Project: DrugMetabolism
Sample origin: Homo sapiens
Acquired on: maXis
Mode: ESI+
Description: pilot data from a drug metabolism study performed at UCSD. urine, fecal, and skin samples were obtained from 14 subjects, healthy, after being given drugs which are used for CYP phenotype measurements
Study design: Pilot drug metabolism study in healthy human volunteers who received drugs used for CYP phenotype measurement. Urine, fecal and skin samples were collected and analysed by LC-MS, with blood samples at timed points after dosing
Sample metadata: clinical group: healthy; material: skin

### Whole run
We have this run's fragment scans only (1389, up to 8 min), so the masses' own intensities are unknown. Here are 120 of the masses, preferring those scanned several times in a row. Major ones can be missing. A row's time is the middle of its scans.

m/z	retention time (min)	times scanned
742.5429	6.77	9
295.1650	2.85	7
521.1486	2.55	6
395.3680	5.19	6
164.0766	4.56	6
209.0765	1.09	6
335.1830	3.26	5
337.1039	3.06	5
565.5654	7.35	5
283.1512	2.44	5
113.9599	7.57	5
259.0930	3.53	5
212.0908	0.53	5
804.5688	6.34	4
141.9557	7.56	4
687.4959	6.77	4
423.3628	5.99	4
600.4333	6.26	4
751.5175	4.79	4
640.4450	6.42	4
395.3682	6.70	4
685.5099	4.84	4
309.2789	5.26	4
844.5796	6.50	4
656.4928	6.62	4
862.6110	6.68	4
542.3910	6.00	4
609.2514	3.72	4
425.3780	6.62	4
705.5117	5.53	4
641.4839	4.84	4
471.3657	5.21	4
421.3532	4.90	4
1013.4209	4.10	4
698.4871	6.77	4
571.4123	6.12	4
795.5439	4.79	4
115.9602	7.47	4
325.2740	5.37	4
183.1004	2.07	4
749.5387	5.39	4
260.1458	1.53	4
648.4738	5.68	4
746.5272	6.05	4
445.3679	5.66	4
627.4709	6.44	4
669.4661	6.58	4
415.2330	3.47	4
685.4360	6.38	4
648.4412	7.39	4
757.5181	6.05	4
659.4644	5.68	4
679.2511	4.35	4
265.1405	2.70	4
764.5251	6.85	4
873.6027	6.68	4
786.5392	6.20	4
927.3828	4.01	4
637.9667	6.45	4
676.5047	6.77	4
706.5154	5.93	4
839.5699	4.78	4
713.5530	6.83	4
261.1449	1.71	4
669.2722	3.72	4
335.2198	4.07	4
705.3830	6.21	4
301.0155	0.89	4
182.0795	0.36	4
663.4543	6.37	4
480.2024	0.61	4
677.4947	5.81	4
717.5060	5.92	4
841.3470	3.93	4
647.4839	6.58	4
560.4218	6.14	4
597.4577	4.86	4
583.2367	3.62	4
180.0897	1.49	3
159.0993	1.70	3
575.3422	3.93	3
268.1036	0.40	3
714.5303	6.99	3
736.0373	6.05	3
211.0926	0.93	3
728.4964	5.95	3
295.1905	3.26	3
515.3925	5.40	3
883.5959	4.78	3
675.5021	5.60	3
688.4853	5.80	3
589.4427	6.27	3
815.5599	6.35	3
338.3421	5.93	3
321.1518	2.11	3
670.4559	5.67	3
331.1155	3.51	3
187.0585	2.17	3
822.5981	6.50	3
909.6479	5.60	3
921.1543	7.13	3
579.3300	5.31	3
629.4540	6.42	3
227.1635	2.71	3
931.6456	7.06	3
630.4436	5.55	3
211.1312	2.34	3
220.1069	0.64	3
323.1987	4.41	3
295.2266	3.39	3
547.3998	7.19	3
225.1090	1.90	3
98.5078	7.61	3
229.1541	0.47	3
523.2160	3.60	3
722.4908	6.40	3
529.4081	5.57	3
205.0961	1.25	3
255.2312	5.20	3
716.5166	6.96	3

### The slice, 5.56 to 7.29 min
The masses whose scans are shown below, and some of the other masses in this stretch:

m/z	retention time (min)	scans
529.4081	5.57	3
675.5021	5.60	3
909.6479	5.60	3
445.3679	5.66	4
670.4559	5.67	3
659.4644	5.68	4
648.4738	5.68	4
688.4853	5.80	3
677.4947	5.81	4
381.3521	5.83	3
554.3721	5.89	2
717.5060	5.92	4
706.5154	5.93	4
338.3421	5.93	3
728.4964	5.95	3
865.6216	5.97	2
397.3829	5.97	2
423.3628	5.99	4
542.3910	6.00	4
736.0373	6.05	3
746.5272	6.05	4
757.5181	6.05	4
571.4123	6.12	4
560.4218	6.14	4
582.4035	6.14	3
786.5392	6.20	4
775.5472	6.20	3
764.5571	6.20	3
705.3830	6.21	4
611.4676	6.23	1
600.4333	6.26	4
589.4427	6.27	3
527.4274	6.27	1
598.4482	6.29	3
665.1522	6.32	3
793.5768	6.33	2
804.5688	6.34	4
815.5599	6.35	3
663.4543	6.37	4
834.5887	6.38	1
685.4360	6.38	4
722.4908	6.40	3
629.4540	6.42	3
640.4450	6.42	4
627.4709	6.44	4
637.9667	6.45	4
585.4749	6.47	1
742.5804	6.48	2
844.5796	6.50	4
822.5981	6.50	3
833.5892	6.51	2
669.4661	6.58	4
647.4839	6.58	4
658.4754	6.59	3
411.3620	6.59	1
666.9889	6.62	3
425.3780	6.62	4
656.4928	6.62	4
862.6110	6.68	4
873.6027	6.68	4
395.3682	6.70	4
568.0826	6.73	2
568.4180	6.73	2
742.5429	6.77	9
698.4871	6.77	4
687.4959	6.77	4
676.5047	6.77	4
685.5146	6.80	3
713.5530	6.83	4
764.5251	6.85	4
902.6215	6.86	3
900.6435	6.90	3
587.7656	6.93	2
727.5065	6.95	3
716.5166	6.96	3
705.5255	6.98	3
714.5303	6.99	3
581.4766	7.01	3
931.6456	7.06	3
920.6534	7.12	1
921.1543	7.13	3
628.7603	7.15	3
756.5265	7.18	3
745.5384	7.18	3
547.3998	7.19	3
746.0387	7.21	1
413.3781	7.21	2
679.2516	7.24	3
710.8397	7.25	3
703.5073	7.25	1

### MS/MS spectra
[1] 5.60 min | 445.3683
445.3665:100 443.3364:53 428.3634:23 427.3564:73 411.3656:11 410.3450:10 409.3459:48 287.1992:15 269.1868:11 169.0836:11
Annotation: Ion formula probably C29H49O3+. Estimated probability 0.88.
Fragment ions:
m/z 445.3665 precursor
m/z 427.3564 C29H47O2+ (loss of H2O)
m/z 409.3459 C29H45O+ (loss of 2 H2O)
m/z 287.1992 C19H27O2+ (loss of C10H22O)
m/z 169.0836 C9H13O3+
Chance of each structure for C29H48O3 [M+H]+:
14% CCC(CCC(C)C1CCC2C1(C)CCC1C23C=CC2(CC(O)CCC12C)OO3)C(C)C
4% CC(C)C(C)C(C)CC(C)C1CCC2C1(C)CCC1C23C=CC2(CC(O)CCC12C)OO3
82% none of these

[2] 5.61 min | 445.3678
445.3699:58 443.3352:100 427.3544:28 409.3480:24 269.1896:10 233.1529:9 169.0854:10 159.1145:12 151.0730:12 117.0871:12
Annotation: Ion formula probably C29H49O3+.

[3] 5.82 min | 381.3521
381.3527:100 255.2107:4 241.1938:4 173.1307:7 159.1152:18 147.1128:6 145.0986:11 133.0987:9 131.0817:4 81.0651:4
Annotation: Ion formula probably C28H45+. This scan alone may not settle the call.

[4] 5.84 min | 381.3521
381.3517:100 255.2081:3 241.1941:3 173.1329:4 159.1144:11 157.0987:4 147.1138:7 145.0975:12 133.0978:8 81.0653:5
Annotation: Ion formula probably C28H45+. This scan alone may not settle the call.

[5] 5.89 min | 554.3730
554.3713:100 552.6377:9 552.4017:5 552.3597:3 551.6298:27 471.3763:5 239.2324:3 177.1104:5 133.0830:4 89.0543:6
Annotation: Ion formula probably C30H52NO8+. The call may need more than this one scan.

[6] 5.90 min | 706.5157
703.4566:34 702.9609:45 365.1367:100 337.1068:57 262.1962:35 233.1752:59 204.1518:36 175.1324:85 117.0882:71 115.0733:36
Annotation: Ion formula probably C41H73NO6P+. This ion alone may not settle the call.

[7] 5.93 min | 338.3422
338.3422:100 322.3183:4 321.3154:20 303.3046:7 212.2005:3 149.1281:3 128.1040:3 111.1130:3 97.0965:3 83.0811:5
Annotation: Likely formula C22H43NO ([M+H]+, ion C22H44NO+). This scan alone may not settle the call. Estimated probability 0.93.
Fragment ions:
m/z 338.3422 precursor
m/z 321.3154 C22H41O+ (loss of NH3)
m/z 303.3046 C22H39+ (loss of H2O + NH3)
m/z 212.2005 C13H26NO+ (loss of C9H18)

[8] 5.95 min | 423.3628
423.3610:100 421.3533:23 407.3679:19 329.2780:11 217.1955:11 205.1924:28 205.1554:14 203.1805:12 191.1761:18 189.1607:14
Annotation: Ion formula probably C30H47O+.

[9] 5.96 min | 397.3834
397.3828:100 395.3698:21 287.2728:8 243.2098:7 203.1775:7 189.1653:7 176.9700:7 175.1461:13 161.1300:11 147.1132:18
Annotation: Ion formula probably C29H49+.

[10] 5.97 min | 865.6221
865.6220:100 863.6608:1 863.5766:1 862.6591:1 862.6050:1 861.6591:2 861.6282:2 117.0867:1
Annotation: Ion formula probably C44H90NaO14+. This ion alone may not settle the call.

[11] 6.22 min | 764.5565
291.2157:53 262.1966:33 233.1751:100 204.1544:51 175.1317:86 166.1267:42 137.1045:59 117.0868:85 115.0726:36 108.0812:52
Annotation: Ion formula probably C42H79NNaO9+. This ion alone may not settle the call. Some main peaks are unassigned, so the spectrum may be mixed.

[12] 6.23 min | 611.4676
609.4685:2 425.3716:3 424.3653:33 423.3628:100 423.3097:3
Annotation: Likely formula C39H62O5 ([M+H]+, ion C39H63O5+). Estimated probability 0.89. Likely class: Prenol lipids.
Fragment ions:
m/z 423.3628 C30H47O+ (loss of C9H16O4)

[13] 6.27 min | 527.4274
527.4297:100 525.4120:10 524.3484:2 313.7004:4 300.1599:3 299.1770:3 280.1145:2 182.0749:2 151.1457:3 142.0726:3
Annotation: Ion formula probably C29H60NaO6+. This ion alone may not settle the call.

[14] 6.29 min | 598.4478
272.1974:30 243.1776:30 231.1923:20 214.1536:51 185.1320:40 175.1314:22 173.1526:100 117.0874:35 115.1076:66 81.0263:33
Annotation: Ion formula probably C30H64NO10+. This scan alone may not settle the call. Estimated probability 0.73.
Fragment ions:
m/z 231.1923 C13H27O3+
m/z 185.1320 C14H17+
m/z 175.1314 C9H19O3+
m/z 173.1526 C10H21O2+

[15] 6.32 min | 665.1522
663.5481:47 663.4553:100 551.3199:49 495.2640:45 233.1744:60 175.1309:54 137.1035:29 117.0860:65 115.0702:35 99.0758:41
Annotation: No annotation.

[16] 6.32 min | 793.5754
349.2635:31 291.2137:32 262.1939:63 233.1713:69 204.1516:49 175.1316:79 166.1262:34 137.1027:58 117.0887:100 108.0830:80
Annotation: Ion formula probably C44H83NaO8P+. This ion alone may not settle the call.

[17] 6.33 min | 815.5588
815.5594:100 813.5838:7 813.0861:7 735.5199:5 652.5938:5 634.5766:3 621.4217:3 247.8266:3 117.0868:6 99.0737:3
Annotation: Ion formula probably C46H81NaO8P+. This ion alone may not settle the call.

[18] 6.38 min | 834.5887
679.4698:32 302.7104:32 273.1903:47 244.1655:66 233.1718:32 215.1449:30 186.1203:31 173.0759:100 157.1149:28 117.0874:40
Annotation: Ion formula probably C48H83NO8P+. The selected precursor is its M+2 isotope peak. Estimated probability 0.57.

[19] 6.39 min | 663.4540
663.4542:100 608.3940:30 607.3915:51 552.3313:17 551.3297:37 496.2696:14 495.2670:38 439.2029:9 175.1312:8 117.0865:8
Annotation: [M+H]+, C42H63O4P, CC(C)(C)c1ccc(OP(=O)(Oc2ccc(C(C)(C)C)cc2C(C)(C)C)Oc2ccc(C(C)(C)C)cc2C(C)(C)C)c(C(C)(C)C)c1, Tris(2,4-di-tert-butylphenyl)phosphate [level 2]. (Organic phosphoric acids and derivatives).
Fragment ions:
m/z 663.4542 precursor
m/z 607.3915 C38H56O4P+ (loss of C4H8)
m/z 551.3297 C34H48O4P+ (loss of C8H16)
m/z 495.2670 C30H40O4P+ (loss of C12H24)
m/z 439.2029 C26H32O4P+

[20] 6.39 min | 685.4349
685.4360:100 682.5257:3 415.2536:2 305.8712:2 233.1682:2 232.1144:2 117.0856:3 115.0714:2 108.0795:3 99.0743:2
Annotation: Elutes with scan 19, and together they fit one molecule, C42H63O4P, as [M+H]+ there and [M+Na]+ here. So this ion is probably C42H63NaO4P+.

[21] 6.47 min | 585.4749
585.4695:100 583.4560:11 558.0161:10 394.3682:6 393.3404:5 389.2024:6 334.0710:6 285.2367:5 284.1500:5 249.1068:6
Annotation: Ion formula probably C32H66NaO7+. This ion alone may not settle the call.

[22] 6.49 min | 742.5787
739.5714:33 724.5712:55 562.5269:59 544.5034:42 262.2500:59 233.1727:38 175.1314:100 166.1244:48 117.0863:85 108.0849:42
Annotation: Likely formula C42H79NO9 ([M+H]+, ion C42H80NO9+). Estimated probability 0.75.
Fragment ions:
m/z 724.5712 C42H78NO8+ (loss of H2O)
m/z 562.5269 C40H68N+
m/z 544.5034 C36H66NO2+ (loss of C6H14O7)
m/z 262.2500 C18H32N+
m/z 233.1727 C12H25O4+
m/z 175.1314 C9H19O3+

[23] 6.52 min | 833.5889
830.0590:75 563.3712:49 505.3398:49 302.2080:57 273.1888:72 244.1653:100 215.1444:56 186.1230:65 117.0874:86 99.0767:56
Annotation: Tentatively the lipid PC 40:7 (C48H82NO8P, [M+H]+). The selected precursor is its M+1 isotope peak. Estimated probability 0.57.

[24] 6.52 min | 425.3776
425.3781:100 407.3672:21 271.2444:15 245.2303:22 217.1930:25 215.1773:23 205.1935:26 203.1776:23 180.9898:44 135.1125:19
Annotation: Composition C30H49O+; not identified further.

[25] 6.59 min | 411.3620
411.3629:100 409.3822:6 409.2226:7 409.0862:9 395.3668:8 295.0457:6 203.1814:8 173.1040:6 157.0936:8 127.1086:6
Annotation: Ion formula probably C29H47O+. This scan alone may not settle the call.

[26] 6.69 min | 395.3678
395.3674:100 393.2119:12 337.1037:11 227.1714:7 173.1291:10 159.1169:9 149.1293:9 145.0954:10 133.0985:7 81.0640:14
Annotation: Ion formula probably C29H47+. This scan alone may not settle the call.

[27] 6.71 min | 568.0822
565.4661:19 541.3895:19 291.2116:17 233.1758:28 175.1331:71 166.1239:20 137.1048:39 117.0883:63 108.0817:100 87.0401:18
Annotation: Small ions: 108.0817 C7H10N+.

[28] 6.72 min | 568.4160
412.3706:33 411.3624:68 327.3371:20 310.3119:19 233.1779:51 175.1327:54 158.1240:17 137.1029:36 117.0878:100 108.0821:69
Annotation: No annotation.

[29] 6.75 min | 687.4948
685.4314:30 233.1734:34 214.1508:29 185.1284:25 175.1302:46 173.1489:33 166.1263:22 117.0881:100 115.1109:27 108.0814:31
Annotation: Small ions: 108.0814 C7H10N+.

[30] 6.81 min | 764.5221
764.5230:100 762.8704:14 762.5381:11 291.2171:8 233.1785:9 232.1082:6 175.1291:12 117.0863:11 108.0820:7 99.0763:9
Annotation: Ion formula probably C43H75NO8P+. This scan alone may not settle the call.

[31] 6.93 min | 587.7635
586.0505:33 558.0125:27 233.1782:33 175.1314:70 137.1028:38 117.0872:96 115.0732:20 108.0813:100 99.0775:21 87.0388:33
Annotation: Small ions: 108.0813 C7H10N+.

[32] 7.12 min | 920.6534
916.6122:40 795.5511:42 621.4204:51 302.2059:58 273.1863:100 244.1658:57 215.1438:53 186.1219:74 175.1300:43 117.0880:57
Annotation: Unassigned.

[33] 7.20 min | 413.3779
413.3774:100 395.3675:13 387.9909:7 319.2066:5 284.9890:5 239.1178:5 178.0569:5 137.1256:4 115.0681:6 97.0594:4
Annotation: Ion formula probably C29H49O+.

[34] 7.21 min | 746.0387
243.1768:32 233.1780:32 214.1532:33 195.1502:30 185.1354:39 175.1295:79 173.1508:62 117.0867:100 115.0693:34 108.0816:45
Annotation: Small ions: 108.0816 C7H10N+.

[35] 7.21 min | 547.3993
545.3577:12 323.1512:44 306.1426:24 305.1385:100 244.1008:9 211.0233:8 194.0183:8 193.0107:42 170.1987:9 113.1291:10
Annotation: Likely formula C33H54O6 ([M+H]+, ion C33H55O6+). Estimated probability 0.83. Likely class: Benzene and substituted derivatives.
Fragment ions:
m/z 305.1385 C17H21O5+
m/z 211.0233 C9H7O6+
m/z 193.0107 C9H5O5+
Chance of each structure for C33H54O6 [M+H]+:
22% Tris(2-ethylhexyl)trimellitate, CCCCC(CC)COC(=O)c1ccc(C(=O)OCC(CC)CCCC)c(C(=O)OCC(CC)CCCC)c1
14% trioctyl benzene-1,2,4-tricarboxylate, CCCCCCCCOC(=O)c1ccc(C(=O)OCCCCCCCC)c(C(=O)OCCCCCCCC)c1
7% tris(2-methylheptyl) benzene-1,2,4-tricarboxylate, CCCCCC(C)COC(=O)c1ccc(C(=O)OCC(C)CCCCC)c(C(=O)OCC(C)CCCCC)c1
4% CCCCCC(C)COC(=O)c1ccc(C(=O)OCCC(C)CCCC)c(C(=O)OCCCCC(C)CC)c1
53% none of these

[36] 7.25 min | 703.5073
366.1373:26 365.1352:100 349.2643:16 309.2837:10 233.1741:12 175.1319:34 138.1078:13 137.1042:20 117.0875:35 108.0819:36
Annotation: Small ions: 108.0819 C7H10N+.

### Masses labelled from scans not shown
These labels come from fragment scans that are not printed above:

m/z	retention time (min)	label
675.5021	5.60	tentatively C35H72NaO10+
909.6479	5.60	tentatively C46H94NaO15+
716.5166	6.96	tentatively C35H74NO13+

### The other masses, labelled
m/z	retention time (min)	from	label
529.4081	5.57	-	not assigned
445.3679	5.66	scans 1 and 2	tentatively C29H49O3+
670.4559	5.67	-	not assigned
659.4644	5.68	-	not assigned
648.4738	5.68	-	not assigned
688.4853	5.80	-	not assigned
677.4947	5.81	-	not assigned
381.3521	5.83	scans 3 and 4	tentatively C28H45+
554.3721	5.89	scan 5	tentatively C30H52NO8+
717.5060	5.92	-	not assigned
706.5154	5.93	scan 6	tentatively C41H73NO6P+
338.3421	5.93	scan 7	probably C22H43NO [M+H]+
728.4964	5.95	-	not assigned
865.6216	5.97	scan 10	tentatively C44H90NaO14+
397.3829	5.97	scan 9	tentatively C29H49+
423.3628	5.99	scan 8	tentatively C30H47O+
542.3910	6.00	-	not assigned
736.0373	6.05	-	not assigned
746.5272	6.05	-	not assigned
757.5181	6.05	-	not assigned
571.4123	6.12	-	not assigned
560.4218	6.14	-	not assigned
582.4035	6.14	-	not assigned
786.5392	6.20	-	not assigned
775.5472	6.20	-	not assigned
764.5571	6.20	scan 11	tentatively C42H79NNaO9+ (the spectrum may be mixed)
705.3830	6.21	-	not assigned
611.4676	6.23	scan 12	probably C39H62O5 [M+H]+
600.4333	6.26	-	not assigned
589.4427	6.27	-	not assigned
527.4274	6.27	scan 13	tentatively C29H60NaO6+
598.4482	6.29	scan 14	tentatively C30H64NO10+
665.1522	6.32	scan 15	not assigned
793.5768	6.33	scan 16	tentatively C44H83NaO8P+
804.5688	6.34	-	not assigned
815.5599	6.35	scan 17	tentatively C46H81NaO8P+
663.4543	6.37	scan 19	putatively Tris(2,4-di-tert-butylphenyl)phosphate, C42H63O4P [M+H]+, usually a lab contaminant
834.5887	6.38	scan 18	perhaps an isotope peak of C48H83NO8P+
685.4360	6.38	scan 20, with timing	probably [M+Na]+ of the molecule that gives 663.4543 (putatively Tris(2,4-di-tert-butylphenyl)phosphate), usually a lab contaminant
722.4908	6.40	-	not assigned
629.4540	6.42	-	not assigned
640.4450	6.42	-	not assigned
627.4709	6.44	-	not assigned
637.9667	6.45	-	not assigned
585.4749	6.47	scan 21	tentatively C32H66NaO7+
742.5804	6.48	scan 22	probably C42H79NO9 [M+H]+
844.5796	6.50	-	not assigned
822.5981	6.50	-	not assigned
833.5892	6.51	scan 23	perhaps an isotope peak of C48H83NO8P+
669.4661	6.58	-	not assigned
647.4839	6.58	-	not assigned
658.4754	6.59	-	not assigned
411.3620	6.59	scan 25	tentatively C29H47O+
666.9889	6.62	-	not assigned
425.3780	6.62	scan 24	probably C30H49O+
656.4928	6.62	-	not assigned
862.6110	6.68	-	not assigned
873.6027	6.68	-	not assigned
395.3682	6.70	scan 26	tentatively C29H47+
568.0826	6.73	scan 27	not assigned
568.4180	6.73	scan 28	not assigned
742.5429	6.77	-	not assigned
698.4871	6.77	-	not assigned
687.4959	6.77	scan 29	not assigned
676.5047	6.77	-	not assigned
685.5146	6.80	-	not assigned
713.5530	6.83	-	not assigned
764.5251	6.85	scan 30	tentatively C43H75NO8P+
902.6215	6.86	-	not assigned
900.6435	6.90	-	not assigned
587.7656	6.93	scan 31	not assigned
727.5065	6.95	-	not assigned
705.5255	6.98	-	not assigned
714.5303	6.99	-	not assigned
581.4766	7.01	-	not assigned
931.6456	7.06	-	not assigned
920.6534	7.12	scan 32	not assigned
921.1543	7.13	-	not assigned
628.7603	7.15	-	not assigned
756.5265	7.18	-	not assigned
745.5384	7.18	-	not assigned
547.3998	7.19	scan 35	probably C33H54O6 [M+H]+
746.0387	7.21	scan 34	not assigned
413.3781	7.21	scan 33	tentatively C29H49O+
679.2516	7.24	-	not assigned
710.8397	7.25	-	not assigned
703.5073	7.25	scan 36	not assigned

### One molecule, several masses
- At 6.37 min, 2 masses probably come from one molecule, putatively Tris(2,4-di-tert-butylphenyl)phosphate (C42H63O4P), usually a lab contaminant: 663.4543 [M+H]+ and 685.4360 [M+Na]+.